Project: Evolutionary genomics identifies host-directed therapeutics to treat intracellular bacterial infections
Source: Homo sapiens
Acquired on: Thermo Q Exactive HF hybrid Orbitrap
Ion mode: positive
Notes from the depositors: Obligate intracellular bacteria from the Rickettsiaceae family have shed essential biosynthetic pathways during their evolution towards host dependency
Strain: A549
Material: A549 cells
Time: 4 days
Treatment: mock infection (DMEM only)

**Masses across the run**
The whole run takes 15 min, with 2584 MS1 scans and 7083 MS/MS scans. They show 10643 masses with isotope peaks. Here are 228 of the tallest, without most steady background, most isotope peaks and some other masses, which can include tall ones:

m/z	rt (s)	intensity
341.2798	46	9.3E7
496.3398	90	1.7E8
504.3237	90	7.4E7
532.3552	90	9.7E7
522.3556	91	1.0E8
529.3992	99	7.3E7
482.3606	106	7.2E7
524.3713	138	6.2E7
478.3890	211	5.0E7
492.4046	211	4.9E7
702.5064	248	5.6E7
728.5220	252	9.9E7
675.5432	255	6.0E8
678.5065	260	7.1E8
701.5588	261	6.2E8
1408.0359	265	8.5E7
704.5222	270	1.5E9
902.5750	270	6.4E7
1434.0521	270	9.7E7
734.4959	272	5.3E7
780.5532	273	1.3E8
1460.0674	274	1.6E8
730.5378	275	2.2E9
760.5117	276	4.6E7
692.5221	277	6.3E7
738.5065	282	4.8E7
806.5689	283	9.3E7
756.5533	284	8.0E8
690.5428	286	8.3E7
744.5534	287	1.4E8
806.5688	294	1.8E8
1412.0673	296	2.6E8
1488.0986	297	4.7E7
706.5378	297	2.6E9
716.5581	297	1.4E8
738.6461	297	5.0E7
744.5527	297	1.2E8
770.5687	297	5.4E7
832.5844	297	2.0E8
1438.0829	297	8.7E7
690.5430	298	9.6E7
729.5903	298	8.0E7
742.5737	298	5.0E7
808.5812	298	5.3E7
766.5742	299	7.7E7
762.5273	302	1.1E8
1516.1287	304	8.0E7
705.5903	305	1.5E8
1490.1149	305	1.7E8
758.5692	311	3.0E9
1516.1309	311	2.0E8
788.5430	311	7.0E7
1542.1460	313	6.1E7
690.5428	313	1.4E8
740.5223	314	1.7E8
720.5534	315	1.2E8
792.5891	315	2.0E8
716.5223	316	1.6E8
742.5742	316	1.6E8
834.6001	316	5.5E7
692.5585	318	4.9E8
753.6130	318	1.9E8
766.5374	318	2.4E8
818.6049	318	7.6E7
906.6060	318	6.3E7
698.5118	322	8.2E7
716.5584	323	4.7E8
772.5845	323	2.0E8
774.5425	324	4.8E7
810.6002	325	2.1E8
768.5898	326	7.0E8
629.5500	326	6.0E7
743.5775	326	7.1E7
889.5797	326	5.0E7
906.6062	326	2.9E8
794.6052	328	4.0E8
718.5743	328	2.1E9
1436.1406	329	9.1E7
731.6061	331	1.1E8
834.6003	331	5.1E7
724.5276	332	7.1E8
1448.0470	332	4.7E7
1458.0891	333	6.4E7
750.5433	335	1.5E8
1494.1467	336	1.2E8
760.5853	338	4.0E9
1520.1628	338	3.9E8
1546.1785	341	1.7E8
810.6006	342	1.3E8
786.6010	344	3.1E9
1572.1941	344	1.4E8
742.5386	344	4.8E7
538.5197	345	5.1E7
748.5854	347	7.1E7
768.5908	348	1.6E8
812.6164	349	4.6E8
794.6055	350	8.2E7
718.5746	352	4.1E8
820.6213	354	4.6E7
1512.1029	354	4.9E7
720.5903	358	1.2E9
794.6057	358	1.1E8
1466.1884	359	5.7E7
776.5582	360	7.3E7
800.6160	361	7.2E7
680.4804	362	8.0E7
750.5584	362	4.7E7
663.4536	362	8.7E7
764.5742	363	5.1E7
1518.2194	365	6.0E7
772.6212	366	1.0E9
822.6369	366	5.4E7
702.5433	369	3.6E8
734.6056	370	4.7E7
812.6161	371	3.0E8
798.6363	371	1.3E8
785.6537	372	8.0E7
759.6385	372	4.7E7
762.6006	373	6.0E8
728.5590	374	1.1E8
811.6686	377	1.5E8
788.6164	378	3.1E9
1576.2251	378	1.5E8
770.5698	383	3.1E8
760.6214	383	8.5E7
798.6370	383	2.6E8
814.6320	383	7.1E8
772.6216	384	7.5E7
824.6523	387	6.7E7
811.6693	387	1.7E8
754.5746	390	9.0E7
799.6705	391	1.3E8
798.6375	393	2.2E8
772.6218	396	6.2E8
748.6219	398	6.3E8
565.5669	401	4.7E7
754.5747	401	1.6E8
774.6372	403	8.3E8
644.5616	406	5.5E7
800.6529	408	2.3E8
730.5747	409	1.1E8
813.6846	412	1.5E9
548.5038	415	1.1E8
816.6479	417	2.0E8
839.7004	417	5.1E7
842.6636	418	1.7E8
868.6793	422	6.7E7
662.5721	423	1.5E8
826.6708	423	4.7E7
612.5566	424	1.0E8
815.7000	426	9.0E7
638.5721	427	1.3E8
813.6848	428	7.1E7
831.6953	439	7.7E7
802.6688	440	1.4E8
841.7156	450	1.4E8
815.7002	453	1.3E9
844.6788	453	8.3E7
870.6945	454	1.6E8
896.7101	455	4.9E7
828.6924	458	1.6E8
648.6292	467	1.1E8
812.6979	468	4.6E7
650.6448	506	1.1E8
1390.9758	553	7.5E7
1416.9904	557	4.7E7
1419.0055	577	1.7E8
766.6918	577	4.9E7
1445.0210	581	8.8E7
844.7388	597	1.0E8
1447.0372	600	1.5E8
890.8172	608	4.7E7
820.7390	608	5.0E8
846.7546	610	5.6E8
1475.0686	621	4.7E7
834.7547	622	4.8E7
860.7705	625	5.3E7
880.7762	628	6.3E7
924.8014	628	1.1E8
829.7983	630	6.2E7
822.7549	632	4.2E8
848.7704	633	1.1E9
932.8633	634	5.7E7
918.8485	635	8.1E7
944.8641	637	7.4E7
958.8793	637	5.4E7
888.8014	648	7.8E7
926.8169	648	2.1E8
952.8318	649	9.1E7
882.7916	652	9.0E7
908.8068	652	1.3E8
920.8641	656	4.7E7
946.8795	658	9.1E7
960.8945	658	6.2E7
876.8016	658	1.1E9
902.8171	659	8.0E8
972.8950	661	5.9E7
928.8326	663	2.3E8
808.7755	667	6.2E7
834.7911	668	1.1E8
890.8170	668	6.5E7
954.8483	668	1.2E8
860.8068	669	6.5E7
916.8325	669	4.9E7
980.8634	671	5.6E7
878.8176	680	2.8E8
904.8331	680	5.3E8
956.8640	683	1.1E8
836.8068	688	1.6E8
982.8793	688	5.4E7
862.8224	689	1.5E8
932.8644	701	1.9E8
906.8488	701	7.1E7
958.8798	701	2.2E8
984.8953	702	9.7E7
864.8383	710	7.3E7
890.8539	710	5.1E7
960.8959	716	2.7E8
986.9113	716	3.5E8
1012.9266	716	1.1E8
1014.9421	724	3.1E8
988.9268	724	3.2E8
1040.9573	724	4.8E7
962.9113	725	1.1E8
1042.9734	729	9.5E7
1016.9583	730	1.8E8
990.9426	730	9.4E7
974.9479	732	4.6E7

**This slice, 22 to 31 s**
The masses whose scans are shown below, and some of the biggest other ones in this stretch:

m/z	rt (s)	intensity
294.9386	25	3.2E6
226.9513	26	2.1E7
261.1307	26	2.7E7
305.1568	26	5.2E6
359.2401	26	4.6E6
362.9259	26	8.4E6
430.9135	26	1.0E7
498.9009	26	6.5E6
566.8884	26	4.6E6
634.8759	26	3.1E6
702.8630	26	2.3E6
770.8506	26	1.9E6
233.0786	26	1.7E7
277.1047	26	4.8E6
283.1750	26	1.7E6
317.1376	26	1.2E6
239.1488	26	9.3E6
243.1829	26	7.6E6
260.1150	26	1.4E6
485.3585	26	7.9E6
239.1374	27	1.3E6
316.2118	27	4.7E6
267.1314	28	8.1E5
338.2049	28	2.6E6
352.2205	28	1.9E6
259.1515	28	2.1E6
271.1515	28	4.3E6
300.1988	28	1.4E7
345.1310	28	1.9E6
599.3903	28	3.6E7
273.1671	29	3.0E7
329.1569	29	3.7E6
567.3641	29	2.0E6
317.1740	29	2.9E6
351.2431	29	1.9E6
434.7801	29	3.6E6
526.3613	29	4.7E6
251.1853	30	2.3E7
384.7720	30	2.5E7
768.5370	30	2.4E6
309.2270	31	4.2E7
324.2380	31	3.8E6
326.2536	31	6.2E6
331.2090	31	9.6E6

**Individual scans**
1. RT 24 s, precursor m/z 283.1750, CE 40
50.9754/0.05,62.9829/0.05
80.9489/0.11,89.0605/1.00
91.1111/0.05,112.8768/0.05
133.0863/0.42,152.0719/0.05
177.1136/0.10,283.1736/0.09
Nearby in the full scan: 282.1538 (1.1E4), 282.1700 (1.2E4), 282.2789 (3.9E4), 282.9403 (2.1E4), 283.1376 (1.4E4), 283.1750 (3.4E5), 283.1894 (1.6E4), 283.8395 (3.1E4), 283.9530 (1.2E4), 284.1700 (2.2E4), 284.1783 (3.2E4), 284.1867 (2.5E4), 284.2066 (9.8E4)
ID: [M+H]+ of C12H26O7, probably Hexaethylene glycol, OCCOCCOCCOCCOCCOCCO.
Peak formulas, by exact mass:
m/z 89.0605 C4H9O2+ (*CCOCCO)
m/z 133.0863 C6H13O3+ (*CCOCCOCCO)
m/z 177.1136 C8H17O4+ (*CCOCCOCCOCCO)
m/z 283.1736 C12H27O7+ (precursor)
Ranked candidates for C12H26O7 [M+H]+:
Hexaethylene glycol, OCCOCCOCCOCCOCCOCCO (0.81)
other (0.19)

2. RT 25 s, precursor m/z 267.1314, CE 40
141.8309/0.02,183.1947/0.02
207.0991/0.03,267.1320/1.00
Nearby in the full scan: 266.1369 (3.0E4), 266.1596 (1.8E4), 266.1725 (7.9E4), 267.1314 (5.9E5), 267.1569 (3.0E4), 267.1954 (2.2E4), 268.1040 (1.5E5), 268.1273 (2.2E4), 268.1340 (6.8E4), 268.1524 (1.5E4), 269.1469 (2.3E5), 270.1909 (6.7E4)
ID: The ion is C11H20N2NaO4+. A better scan would help confirm this.

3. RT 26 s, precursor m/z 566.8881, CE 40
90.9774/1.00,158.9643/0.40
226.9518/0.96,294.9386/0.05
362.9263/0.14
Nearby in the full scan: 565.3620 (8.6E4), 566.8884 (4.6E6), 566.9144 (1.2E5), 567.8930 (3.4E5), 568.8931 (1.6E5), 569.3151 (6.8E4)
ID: Reads as salt cluster ion.

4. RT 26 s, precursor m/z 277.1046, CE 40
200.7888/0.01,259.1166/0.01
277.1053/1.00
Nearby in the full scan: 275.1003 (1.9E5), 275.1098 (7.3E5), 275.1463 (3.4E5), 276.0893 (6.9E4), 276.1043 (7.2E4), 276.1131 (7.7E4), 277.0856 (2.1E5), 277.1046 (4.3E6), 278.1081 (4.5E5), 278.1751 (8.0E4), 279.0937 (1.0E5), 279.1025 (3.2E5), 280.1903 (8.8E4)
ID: The ion is C10H22KO6+. Another ion of the same compound would help confirm this.

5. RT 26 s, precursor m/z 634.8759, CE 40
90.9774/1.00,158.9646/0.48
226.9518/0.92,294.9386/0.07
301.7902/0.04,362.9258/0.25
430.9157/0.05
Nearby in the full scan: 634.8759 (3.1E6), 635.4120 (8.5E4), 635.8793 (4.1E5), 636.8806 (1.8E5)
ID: Reads as salt cluster ion.

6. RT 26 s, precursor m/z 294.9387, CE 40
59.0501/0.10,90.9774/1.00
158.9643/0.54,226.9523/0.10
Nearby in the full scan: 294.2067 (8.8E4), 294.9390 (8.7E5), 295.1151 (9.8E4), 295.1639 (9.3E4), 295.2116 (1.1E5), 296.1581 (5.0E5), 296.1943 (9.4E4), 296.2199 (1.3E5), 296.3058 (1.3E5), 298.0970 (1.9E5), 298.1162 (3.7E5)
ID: Reads as salt cluster ion.

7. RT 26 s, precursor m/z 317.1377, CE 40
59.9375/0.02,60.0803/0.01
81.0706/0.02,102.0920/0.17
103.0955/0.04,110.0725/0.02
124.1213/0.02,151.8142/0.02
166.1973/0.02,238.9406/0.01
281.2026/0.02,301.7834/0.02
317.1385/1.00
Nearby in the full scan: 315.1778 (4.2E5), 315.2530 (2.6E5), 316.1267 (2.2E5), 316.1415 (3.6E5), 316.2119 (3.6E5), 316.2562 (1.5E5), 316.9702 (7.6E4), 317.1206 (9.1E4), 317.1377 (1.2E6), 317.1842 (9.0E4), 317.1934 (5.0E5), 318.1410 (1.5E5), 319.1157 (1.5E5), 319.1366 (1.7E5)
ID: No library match. No formula scored well. Fragments with one fitting formula: 102.0920 C5H12NO+, 81.0706 C6H9+.

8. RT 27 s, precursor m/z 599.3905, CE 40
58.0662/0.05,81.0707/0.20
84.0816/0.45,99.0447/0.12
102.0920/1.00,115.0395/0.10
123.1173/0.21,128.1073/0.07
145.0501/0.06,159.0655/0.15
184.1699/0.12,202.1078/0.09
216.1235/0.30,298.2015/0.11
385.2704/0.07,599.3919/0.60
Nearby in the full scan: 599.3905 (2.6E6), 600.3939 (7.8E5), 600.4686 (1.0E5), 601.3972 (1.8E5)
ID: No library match. No formula scored well. Fragments with one fitting formula: 128.1073 C7H14NO+, 123.1173 C9H15+, 115.0395 C5H7O3+, 102.0920 C5H12NO+, 99.0447 C5H7O2+, 84.0816 C5H10N+, 81.0707 C6H9+. Commonly read as 84.0816 (lysine or pipecolate immonium), though other structures fit.

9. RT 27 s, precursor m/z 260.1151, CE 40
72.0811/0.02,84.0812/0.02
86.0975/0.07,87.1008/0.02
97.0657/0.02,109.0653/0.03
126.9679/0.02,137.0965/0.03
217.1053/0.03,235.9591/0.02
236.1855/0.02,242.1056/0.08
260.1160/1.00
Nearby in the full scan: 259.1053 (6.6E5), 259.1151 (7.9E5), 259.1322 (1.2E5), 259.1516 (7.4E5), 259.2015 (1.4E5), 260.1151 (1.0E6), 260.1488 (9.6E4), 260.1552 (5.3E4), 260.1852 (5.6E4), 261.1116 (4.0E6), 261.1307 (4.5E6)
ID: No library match. No formula scored well. Precursor loses H2O to 242.1056. Fragments with one fitting formula: 137.0965 C9H13O+, 109.0653 C7H9O+, 97.0657 C6H9O+, 86.0975 C5H12N+, 84.0812 C5H10N+, 72.0811 C4H10N+. Commonly read as 86.0975 (leucine or isoleucine immonium), 84.0812 (lysine or pipecolate immonium), though other structures fit.

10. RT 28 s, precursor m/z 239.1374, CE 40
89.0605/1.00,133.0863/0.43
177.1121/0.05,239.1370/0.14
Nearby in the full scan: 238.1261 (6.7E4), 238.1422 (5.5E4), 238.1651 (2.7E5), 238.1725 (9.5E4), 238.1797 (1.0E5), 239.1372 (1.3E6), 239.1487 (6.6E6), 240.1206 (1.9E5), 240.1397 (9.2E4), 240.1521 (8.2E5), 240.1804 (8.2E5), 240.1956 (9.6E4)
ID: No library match. No formula scored well. Fragments with one fitting formula: 133.0863 C6H13O3+, 89.0605 C4H9O2+. Commonly read as 133.0863 (polyethylene glycol unit), 89.0605 (polyethylene glycol unit), though other structures fit. The spectrum may be mixed.

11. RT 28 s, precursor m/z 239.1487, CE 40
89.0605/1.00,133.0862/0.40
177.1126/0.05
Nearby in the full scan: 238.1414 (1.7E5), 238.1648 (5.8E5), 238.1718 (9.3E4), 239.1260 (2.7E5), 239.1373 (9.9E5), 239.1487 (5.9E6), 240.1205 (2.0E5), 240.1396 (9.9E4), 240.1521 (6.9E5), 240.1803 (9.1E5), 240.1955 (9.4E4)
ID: Appears at about the same time as scan 4, and the two masses fit one molecule, C10H22O6, as [M+K]+ there and [M+H]+ here. [M+H]+ of C10H22O6, probably pentaethylene glycol, OCCOCCOCCOCCOCCO.
Peak formulas, by exact mass:
m/z 89.0605 C4H9O2+ (*CCOCCO)
m/z 133.0862 C6H13O3+ (*CCOCCOCCO)
m/z 177.1126 C8H17O4+ (*CCOCCOCCOCCO)
Ranked candidates for C10H22O6 [M+H]+:
pentaethylene glycol, OCCOCCOCCOCCOCCO (0.90)
other (0.10)

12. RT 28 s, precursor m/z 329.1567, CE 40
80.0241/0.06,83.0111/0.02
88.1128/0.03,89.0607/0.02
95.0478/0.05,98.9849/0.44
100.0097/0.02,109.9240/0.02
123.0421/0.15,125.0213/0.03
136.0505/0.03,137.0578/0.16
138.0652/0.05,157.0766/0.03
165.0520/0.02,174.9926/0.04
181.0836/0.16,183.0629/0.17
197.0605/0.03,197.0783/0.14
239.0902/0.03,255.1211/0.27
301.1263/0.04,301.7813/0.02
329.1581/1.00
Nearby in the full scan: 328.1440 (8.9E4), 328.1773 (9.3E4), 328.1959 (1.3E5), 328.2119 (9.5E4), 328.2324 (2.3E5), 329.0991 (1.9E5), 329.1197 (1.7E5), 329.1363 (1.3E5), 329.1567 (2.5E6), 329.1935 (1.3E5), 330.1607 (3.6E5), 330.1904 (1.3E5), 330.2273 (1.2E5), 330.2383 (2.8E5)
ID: C14H26NaO7+; most likely C14H26O7 as [M+Na]+. No structure assigned. A better scan would help confirm this.
Peak formulas, by exact mass:
m/z 83.0111 C2H4NaO2+
m/z 89.0607 C4H9O2+
m/z 95.0478 C4H8NaO+
m/z 123.0421 C5H8NaO2+
m/z 125.0213 C4H6NaO3+
m/z 137.0578 C6H10NaO2+
m/z 239.0902 C10H16NaO5+
m/z 255.1211 C11H20NaO5+
m/z 329.1581 C14H26NaO7+ (precursor)

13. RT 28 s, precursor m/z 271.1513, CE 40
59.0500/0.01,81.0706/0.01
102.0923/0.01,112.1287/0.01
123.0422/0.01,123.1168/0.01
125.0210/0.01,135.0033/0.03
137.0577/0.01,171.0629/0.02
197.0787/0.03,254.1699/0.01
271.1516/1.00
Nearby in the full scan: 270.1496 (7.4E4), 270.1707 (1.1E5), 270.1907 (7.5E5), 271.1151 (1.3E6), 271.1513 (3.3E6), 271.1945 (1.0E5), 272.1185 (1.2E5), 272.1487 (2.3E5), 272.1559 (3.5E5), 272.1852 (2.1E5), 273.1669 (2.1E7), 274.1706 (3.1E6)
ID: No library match. No formula scored well. Fragments with one fitting formula: 102.0923 C5H12NO+, 81.0706 C6H9+, 59.0500 C3H7O+.

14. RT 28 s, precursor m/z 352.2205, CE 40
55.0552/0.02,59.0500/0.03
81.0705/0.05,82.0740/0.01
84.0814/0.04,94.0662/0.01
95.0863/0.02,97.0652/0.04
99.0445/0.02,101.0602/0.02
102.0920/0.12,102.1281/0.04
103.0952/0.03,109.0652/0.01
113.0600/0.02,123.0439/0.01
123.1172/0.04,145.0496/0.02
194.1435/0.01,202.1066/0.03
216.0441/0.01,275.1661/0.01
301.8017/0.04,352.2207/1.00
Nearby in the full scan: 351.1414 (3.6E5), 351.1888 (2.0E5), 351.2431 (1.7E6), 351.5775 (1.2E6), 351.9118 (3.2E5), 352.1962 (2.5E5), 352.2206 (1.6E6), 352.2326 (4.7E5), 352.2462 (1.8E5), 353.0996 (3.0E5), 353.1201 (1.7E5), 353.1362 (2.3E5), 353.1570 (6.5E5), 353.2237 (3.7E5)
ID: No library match. Tentative formulas, best first: C16H31N3NaO4+, score 0.09. Fragments with one fitting formula: 123.1172 C9H15+, 113.0600 C6H9O2+, 109.0652 C7H9O+, 102.1281 C6H16N+, 102.0920 C5H12NO+, 101.0602 C5H9O2+, 99.0445 C5H7O2+, 97.0652 C6H9O+, 95.0863 C7H11+, 94.0662 C6H8N+, 84.0814 C5H10N+, 81.0705 C6H9+, 59.0500 C3H7O+. Commonly read as 84.0814 (lysine or pipecolate immonium), though other structures fit.

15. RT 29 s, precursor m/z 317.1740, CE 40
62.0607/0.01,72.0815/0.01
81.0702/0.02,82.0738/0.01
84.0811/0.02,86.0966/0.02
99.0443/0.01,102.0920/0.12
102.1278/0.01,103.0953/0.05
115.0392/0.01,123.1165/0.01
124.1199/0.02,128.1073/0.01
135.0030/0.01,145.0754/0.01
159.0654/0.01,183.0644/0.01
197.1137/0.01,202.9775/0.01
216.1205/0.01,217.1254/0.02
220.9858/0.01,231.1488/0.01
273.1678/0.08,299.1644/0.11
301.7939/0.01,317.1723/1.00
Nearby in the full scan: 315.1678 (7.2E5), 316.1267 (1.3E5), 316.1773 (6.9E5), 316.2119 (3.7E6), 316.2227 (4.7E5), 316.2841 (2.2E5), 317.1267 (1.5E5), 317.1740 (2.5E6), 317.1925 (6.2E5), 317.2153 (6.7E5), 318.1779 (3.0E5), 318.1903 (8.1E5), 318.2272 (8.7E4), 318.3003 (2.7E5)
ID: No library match. No formula scored well. Precursor loses H2O to 299.1644. Fragments with one fitting formula: 115.0392 C5H7O3+, 102.1278 C6H16N+, 102.0920 C5H12NO+, 99.0443 C5H7O2+, 86.0966 C5H12N+, 84.0811 C5H10N+, 81.0702 C6H9+, 72.0815 C4H10N+, 62.0607 C2H8NO+. Commonly read as 86.0966 (leucine or isoleucine immonium), 84.0811 (lysine or pipecolate immonium), though other structures fit.

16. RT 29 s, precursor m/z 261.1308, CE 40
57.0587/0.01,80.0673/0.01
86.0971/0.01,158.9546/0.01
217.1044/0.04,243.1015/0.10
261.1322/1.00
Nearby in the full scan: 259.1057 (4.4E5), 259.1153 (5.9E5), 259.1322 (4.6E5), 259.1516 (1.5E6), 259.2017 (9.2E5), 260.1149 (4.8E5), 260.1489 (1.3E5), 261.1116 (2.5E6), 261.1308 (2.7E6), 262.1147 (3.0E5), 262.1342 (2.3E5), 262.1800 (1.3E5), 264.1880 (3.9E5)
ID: Elutes with scan 11, and the two masses fit one molecule, C10H22O6, as [M+H]+ there and [M+Na]+ here. So this ion is probably C10H22NaO6+.

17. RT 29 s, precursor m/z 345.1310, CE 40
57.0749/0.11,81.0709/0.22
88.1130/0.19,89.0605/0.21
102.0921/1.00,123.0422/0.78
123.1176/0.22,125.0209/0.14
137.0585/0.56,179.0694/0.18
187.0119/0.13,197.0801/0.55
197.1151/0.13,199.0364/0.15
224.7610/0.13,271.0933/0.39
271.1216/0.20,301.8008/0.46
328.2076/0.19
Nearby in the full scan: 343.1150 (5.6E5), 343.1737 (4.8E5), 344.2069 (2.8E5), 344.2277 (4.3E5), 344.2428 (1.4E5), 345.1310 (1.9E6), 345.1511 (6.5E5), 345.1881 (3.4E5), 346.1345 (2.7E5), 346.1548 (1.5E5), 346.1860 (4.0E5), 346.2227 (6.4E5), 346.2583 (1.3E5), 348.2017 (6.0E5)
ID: Elutes with scan 12, and the two masses fit one molecule, C14H26O7, as [M+Na]+ there and [M+K]+ here. Going by this scan only: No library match. No formula scored well. Fragments with one fitting formula: 123.1176 C9H15+, 102.0921 C5H12NO+, 89.0605 C4H9O2+, 88.1130 C5H14N+. Commonly read as 89.0605 (polyethylene glycol unit), though other structures fit.

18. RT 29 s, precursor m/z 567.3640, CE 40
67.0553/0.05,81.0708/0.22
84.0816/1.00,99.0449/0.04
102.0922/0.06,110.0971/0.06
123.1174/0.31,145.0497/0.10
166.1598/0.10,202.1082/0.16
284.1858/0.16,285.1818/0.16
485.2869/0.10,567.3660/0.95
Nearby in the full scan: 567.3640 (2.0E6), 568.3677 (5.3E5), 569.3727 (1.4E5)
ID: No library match. No formula scored well. Fragments with one fitting formula: 166.1598 C11H20N+, 123.1174 C9H15+, 110.0971 C7H12N+, 102.0922 C5H12NO+, 84.0816 C5H10N+, 81.0708 C6H9+. Commonly read as 84.0816 (lysine or pipecolate immonium), though other structures fit.

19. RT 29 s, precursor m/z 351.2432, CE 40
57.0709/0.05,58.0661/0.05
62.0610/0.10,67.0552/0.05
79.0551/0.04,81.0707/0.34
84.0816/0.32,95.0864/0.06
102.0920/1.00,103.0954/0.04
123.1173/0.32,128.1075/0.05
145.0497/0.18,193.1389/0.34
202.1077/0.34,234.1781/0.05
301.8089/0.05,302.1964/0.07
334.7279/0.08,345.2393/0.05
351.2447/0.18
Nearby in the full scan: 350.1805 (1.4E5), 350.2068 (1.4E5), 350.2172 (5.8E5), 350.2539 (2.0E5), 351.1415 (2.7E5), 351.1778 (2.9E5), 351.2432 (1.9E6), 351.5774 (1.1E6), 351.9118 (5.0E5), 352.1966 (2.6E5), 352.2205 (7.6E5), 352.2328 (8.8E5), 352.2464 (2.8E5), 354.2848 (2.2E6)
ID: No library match. No formula scored well. Fragments with one fitting formula: 128.1075 C7H14NO+, 123.1173 C9H15+, 102.0920 C5H12NO+, 95.0864 C7H11+, 84.0816 C5H10N+, 81.0707 C6H9+. Commonly read as 84.0816 (lysine or pipecolate immonium), though other structures fit.

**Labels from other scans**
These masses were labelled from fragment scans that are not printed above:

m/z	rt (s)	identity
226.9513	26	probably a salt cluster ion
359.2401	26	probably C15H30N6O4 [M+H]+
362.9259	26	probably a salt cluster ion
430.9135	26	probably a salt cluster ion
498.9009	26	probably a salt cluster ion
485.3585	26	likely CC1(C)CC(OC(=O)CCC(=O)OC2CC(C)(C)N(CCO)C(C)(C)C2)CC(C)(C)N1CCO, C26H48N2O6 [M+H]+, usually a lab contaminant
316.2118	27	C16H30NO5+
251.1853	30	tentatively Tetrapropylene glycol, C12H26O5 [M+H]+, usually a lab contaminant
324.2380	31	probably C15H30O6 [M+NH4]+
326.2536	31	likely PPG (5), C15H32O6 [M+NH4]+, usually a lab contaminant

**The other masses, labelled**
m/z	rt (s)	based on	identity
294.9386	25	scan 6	probably a salt cluster ion
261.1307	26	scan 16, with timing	probably [M+Na]+ of the molecule that gives 239.1488 (likely pentaethylene glycol), usually a lab contaminant
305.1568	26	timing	probably [M+Na]+ of the molecule that gives 283.1750 (likely Hexaethylene glycol), usually a lab contaminant
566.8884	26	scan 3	probably a salt cluster ion
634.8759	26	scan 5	probably a salt cluster ion
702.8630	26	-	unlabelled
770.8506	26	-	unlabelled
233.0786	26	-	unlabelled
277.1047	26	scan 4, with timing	probably [M+K]+ of the molecule that gives 239.1488 (likely pentaethylene glycol), usually a lab contaminant
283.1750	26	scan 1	likely Hexaethylene glycol, C12H26O7 [M+H]+, usually a lab contaminant
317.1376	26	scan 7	unlabelled
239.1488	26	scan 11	likely pentaethylene glycol, C10H22O6 [M+H]+, usually a lab contaminant
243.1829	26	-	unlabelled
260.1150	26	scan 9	unlabelled
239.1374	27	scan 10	unlabelled
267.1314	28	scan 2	probably C11H20N2NaO4+
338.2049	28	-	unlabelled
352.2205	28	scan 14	unlabelled
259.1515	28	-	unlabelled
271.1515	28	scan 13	unlabelled
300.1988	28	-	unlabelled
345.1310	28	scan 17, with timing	probably [M+K]+ of the molecule that gives 329.1569 (C14H26O7)
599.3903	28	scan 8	unlabelled
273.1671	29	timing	probably [M+Na]+ of the molecule that gives 251.1853 (tentatively Tetrapropylene glycol), usually a lab contaminant
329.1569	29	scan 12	probably C14H26O7 [M+Na]+
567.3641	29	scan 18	unlabelled
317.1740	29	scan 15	unlabelled
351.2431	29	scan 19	unlabelled
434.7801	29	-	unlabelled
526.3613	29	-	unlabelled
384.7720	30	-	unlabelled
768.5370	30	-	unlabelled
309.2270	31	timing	probably [M+H]+ of the molecule that gives 326.2536 (likely PPG (5)), usually a lab contaminant
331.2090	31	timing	probably [M+Na]+ of the molecule that gives 326.2536 (likely PPG (5)), usually a lab contaminant

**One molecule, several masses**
- At 26 s, 2 masses probably come from one molecule, likely Hexaethylene glycol (C12H26O7), usually a lab contaminant: 283.1750 [M+H]+ and 305.1568 [M+Na]+.
- At 26 s, 3 masses probably come from one molecule, likely pentaethylene glycol (C10H22O6), usually a lab contaminant: 239.1488 [M+H]+, 261.1307 [M+Na]+ and 277.1047 [M+K]+.
- At 29 s, 2 masses probably come from one molecule, C14H26O7: 329.1569 [M+Na]+ and 345.1310 [M+K]+.
- At 30 s, 2 masses probably come from one molecule, tentatively Tetrapropylene glycol (C12H26O5), usually a lab contaminant: 251.1853 [M+H]+ and 273.1671 [M+Na]+.
- At 31 s, 3 masses probably come from one molecule, likely PPG (5) (C15H32O6), usually a lab contaminant: 326.2536 [M+NH4]+, 309.2270 [M+H]+ and 331.2090 [M+Na]+.